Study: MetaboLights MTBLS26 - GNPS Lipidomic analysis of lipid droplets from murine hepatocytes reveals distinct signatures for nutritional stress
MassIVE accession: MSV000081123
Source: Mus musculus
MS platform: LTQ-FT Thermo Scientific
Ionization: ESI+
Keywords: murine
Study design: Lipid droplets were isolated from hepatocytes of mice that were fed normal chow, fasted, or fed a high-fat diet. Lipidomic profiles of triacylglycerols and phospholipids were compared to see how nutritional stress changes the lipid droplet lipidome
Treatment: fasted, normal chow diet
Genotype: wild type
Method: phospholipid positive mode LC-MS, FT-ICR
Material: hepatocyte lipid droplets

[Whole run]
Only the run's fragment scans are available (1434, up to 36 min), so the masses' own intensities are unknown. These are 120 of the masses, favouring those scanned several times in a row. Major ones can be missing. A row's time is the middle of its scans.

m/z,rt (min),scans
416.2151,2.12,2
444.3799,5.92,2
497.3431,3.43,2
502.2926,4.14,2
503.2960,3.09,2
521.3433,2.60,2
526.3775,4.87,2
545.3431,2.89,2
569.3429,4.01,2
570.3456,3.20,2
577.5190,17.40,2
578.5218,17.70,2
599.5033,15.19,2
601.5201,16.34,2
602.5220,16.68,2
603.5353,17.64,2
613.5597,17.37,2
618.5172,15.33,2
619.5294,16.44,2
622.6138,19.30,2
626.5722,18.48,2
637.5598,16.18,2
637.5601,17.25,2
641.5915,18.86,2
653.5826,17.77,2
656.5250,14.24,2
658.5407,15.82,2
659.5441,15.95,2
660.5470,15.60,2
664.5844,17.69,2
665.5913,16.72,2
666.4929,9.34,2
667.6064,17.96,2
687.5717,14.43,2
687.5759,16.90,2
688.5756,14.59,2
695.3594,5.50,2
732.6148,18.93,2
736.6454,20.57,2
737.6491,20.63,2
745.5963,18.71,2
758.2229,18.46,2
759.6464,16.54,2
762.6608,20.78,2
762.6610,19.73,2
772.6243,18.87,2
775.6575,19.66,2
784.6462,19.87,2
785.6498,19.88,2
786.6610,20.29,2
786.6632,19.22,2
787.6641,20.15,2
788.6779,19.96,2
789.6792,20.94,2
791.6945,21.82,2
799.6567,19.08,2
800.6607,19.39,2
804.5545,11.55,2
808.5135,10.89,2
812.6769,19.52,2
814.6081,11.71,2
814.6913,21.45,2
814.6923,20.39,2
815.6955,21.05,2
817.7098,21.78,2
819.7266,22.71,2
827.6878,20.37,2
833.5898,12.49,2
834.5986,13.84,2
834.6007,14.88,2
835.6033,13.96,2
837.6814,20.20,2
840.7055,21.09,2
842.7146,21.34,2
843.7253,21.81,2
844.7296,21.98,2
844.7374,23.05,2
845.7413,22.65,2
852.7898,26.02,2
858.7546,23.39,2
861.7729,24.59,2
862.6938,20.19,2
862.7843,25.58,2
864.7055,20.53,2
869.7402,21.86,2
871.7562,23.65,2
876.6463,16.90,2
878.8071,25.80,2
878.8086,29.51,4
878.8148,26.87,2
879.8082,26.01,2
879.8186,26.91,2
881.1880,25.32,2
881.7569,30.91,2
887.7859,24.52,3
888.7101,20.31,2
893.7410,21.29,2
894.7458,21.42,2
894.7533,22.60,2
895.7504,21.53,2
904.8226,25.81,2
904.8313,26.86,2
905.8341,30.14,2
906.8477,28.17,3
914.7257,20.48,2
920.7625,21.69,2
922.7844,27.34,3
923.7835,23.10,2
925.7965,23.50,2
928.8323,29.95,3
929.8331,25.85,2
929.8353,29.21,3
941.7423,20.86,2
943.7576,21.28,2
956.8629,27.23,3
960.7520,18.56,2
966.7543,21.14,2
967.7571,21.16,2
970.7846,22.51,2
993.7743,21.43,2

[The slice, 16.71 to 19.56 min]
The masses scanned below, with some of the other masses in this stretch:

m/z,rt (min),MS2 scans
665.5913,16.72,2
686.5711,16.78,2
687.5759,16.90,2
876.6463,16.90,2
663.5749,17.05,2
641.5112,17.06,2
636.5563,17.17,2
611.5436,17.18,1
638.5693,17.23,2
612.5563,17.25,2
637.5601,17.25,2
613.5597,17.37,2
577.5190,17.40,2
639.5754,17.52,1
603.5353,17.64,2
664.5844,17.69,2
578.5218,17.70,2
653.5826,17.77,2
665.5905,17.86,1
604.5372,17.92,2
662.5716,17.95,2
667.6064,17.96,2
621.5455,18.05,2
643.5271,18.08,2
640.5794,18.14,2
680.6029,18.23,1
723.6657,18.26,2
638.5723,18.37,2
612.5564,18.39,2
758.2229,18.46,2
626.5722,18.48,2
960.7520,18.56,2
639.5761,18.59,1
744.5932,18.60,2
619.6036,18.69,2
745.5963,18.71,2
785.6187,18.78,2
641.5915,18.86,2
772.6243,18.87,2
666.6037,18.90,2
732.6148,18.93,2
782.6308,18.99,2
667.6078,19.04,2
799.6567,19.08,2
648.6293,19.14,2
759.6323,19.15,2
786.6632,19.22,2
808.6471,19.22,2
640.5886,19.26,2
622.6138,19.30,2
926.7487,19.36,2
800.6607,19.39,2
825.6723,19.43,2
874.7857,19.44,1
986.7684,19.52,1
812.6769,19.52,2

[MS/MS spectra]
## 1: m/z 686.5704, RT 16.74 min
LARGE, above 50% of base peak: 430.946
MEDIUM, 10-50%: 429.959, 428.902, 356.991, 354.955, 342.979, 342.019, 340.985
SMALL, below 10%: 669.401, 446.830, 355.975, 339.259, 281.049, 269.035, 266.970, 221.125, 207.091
Likely inorganic or metal-containing ion.

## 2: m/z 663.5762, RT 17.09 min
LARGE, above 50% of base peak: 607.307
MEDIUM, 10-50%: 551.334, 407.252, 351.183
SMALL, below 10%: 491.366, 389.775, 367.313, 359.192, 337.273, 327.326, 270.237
Best ion formula, uncertain: C41H76NO5+. What was isolated is the M+1 isotope of that ion.

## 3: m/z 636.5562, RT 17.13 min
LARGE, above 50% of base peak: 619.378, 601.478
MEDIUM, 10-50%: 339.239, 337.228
Best ion formula, uncertain: C39H74NO5+. Some main peaks are unassigned, so the spectrum may be mixed.

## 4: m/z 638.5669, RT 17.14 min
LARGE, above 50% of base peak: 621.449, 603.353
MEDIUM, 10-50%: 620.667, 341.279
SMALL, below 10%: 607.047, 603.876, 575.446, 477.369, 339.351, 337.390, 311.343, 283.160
Best ion formula, uncertain: C39H76NO5+. This scan alone may not settle the call. Some main peaks are unassigned, so the spectrum may be mixed.

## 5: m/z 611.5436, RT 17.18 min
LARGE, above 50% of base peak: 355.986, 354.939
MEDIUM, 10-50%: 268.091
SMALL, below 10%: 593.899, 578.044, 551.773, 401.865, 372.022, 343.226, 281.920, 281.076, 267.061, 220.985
Likely inorganic or metal-containing ion.

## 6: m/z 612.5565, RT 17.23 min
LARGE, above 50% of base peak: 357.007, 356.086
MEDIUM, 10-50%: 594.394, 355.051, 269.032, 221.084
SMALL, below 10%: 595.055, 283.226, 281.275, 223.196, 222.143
Best ion formula, uncertain: C37H74NO5+. This scan alone may not settle the call. Some main peaks are unassigned, so the spectrum may be mixed.

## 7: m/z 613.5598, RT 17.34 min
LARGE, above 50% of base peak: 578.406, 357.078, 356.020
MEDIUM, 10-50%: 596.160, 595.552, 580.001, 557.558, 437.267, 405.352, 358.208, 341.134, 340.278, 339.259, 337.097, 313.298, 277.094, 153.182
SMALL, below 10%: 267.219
Best ion formula, uncertain: C37H74NO5+. What was isolated is the M+1 isotope of that ion.

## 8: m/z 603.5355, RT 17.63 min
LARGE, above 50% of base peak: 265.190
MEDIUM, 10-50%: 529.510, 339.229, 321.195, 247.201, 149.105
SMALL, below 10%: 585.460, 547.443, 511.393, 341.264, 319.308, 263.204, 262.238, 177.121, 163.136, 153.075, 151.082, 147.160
Best ion formula, uncertain: C39H71O4+. This scan alone may not settle the call. Some main peaks are unassigned, so the spectrum may be mixed.

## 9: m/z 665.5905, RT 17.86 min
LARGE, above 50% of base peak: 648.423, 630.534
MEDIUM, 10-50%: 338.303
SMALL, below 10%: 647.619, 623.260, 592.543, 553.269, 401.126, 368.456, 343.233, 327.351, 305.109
Best ion formula, uncertain: C41H78NO5+. What was isolated is the M+1 isotope of that ion.

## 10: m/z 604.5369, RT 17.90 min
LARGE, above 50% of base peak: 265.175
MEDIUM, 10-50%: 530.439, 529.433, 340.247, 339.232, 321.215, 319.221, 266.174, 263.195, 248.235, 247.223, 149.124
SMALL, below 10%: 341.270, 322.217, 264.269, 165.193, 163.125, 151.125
Best ion formula, uncertain: C39H71O4+. What was isolated is the M+1 isotope of that ion.

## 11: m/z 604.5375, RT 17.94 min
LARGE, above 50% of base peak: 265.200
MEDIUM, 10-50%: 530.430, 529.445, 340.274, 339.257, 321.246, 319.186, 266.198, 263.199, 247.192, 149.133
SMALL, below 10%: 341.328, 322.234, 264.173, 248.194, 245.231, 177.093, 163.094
Best ion formula, uncertain: C39H71O4+. What was isolated is the M+1 isotope of that ion.

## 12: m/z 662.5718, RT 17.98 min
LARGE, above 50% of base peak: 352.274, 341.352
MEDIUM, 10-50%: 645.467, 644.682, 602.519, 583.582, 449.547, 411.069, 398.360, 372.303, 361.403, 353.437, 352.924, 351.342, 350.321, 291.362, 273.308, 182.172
Best ion formula, uncertain: C41H76NO5+. Some main peaks are unassigned, so the spectrum may be mixed.

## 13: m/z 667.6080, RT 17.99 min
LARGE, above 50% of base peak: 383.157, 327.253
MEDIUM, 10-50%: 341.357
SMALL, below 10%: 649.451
Best ion formula, uncertain: C41H80NO5+. What was isolated is the M+1 isotope of that ion.

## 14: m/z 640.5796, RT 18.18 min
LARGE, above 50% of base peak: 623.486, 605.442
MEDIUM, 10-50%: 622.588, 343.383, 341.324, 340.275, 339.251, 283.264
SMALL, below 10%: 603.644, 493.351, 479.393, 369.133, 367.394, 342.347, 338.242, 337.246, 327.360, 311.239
Best ion formula, uncertain: C39H76NO5+. What was isolated is the M+2 isotope of that ion.

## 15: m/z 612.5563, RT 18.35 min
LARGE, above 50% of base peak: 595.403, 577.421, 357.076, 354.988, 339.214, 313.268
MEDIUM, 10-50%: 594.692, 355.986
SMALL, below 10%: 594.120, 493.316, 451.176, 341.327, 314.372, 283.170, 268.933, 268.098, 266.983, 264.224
Best ion formula, uncertain: C37H74NO5+. Some main peaks are unassigned, so the spectrum may be mixed.

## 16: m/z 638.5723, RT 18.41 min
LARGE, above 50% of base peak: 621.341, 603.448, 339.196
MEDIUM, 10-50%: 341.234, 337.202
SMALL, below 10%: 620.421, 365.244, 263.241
Best ion formula, uncertain: C39H76NO5+. This scan alone may not settle the call. Some main peaks are unassigned, so the spectrum may be mixed.

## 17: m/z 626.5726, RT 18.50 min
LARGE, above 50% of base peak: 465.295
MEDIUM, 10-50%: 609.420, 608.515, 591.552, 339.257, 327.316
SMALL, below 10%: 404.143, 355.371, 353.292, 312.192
Best ion formula, uncertain: C38H76NO5+. This scan alone may not settle the call. Some main peaks are unassigned, so the spectrum may be mixed.

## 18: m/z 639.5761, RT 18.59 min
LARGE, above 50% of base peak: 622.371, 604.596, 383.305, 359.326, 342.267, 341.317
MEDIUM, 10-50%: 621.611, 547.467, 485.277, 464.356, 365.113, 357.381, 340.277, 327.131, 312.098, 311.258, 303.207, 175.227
Best ion formula, uncertain: C39H76NO5+. What was isolated is the M+1 isotope of that ion.

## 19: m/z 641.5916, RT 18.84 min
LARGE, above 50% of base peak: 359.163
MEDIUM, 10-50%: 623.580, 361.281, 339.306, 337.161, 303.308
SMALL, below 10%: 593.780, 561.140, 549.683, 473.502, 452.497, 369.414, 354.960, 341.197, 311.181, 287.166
Best ion formula, uncertain: C39H78NO5+. What was isolated is the M+1 isotope of that ion.

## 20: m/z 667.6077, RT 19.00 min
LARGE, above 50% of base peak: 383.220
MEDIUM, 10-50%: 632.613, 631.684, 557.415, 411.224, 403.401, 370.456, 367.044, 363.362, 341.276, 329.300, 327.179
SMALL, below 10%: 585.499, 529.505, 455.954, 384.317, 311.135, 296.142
Best ion formula, uncertain: C41H80NO5+. What was isolated is the M+1 isotope of that ion.

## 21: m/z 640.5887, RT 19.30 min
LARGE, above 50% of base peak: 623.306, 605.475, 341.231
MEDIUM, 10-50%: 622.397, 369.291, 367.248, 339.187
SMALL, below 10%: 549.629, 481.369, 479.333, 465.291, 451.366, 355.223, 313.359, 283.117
Best ion formula, uncertain: C39H78NO5+. Some main peaks are unassigned, so the spectrum may be mixed.

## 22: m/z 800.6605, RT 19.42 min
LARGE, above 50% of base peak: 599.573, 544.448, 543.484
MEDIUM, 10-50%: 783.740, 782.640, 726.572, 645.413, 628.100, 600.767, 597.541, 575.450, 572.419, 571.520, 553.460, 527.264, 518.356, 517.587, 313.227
A weak lead: HexCer 40:0;O4, C46H91NO10, [M+H-H2O]+.

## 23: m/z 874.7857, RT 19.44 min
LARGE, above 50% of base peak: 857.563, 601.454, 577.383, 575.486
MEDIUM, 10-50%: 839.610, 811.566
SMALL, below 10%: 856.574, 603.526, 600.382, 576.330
Best ion formula, uncertain: C55H104NO6+. Some main peaks are unassigned, so the spectrum may be mixed.

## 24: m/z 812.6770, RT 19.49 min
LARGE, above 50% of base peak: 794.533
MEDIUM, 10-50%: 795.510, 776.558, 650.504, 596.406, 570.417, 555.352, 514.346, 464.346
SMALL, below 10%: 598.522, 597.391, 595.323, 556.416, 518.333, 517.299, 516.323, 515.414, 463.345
Best ion formula, uncertain: C51H90NO6+. Some main peaks are unassigned, so the spectrum may be mixed.

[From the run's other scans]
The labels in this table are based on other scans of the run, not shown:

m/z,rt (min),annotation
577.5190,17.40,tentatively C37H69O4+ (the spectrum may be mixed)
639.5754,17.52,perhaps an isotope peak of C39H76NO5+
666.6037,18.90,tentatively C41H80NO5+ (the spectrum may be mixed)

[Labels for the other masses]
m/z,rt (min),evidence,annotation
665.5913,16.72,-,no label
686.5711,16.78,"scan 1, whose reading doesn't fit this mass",no label
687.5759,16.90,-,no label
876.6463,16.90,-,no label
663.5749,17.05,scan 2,perhaps an isotope peak of C41H76NO5+
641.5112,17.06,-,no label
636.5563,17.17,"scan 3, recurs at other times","tentatively C39H74NO5+ (the spectrum may be mixed) (perhaps background, or a peak's tail)"
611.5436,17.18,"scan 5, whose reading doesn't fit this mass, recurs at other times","no label (perhaps background, or a peak's tail)"
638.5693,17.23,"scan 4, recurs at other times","tentatively C39H76NO5+ (the spectrum may be mixed) (perhaps background, or a peak's tail)"
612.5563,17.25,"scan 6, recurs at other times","tentatively C37H74NO5+ (the spectrum may be mixed) (perhaps background, or a peak's tail)"
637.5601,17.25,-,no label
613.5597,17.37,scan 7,perhaps an isotope peak of C37H74NO5+
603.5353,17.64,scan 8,tentatively C39H71O4+ (the spectrum may be mixed)
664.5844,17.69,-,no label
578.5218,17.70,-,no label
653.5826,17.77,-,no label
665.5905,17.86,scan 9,perhaps an isotope peak of C41H78NO5+
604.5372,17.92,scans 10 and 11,perhaps an isotope peak of C39H71O4+
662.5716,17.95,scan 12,tentatively C41H76NO5+ (the spectrum may be mixed)
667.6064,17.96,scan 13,perhaps an isotope peak of C41H80NO5+
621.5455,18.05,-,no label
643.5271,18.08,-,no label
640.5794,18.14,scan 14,perhaps an isotope peak of C39H76NO5+
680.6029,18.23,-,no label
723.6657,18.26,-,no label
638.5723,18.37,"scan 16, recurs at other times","tentatively C39H76NO5+ (the spectrum may be mixed) (perhaps background, or a peak's tail)"
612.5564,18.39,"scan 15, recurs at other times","tentatively C37H74NO5+ (the spectrum may be mixed) (perhaps background, or a peak's tail)"
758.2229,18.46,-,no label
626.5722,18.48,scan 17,tentatively C38H76NO5+ (the spectrum may be mixed)
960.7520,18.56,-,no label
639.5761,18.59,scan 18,perhaps an isotope peak of C39H76NO5+
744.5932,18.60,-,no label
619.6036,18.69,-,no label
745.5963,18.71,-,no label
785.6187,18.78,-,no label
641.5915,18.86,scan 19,perhaps an isotope peak of C39H78NO5+
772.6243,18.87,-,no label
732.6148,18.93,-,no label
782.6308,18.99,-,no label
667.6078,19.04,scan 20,perhaps an isotope peak of C41H80NO5+
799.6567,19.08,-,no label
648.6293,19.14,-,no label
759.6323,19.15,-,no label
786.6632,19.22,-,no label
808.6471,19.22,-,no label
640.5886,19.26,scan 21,tentatively C39H78NO5+ (the spectrum may be mixed)
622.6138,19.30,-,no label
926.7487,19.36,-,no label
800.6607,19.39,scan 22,"tentatively HexCer 40:0;O4, C46H91NO10 [M+H-H2O]+"
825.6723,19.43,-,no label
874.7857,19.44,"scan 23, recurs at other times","tentatively C55H104NO6+ (the spectrum may be mixed) (perhaps background, or a peak's tail)"
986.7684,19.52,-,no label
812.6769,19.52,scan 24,tentatively C51H90NO6+ (the spectrum may be mixed)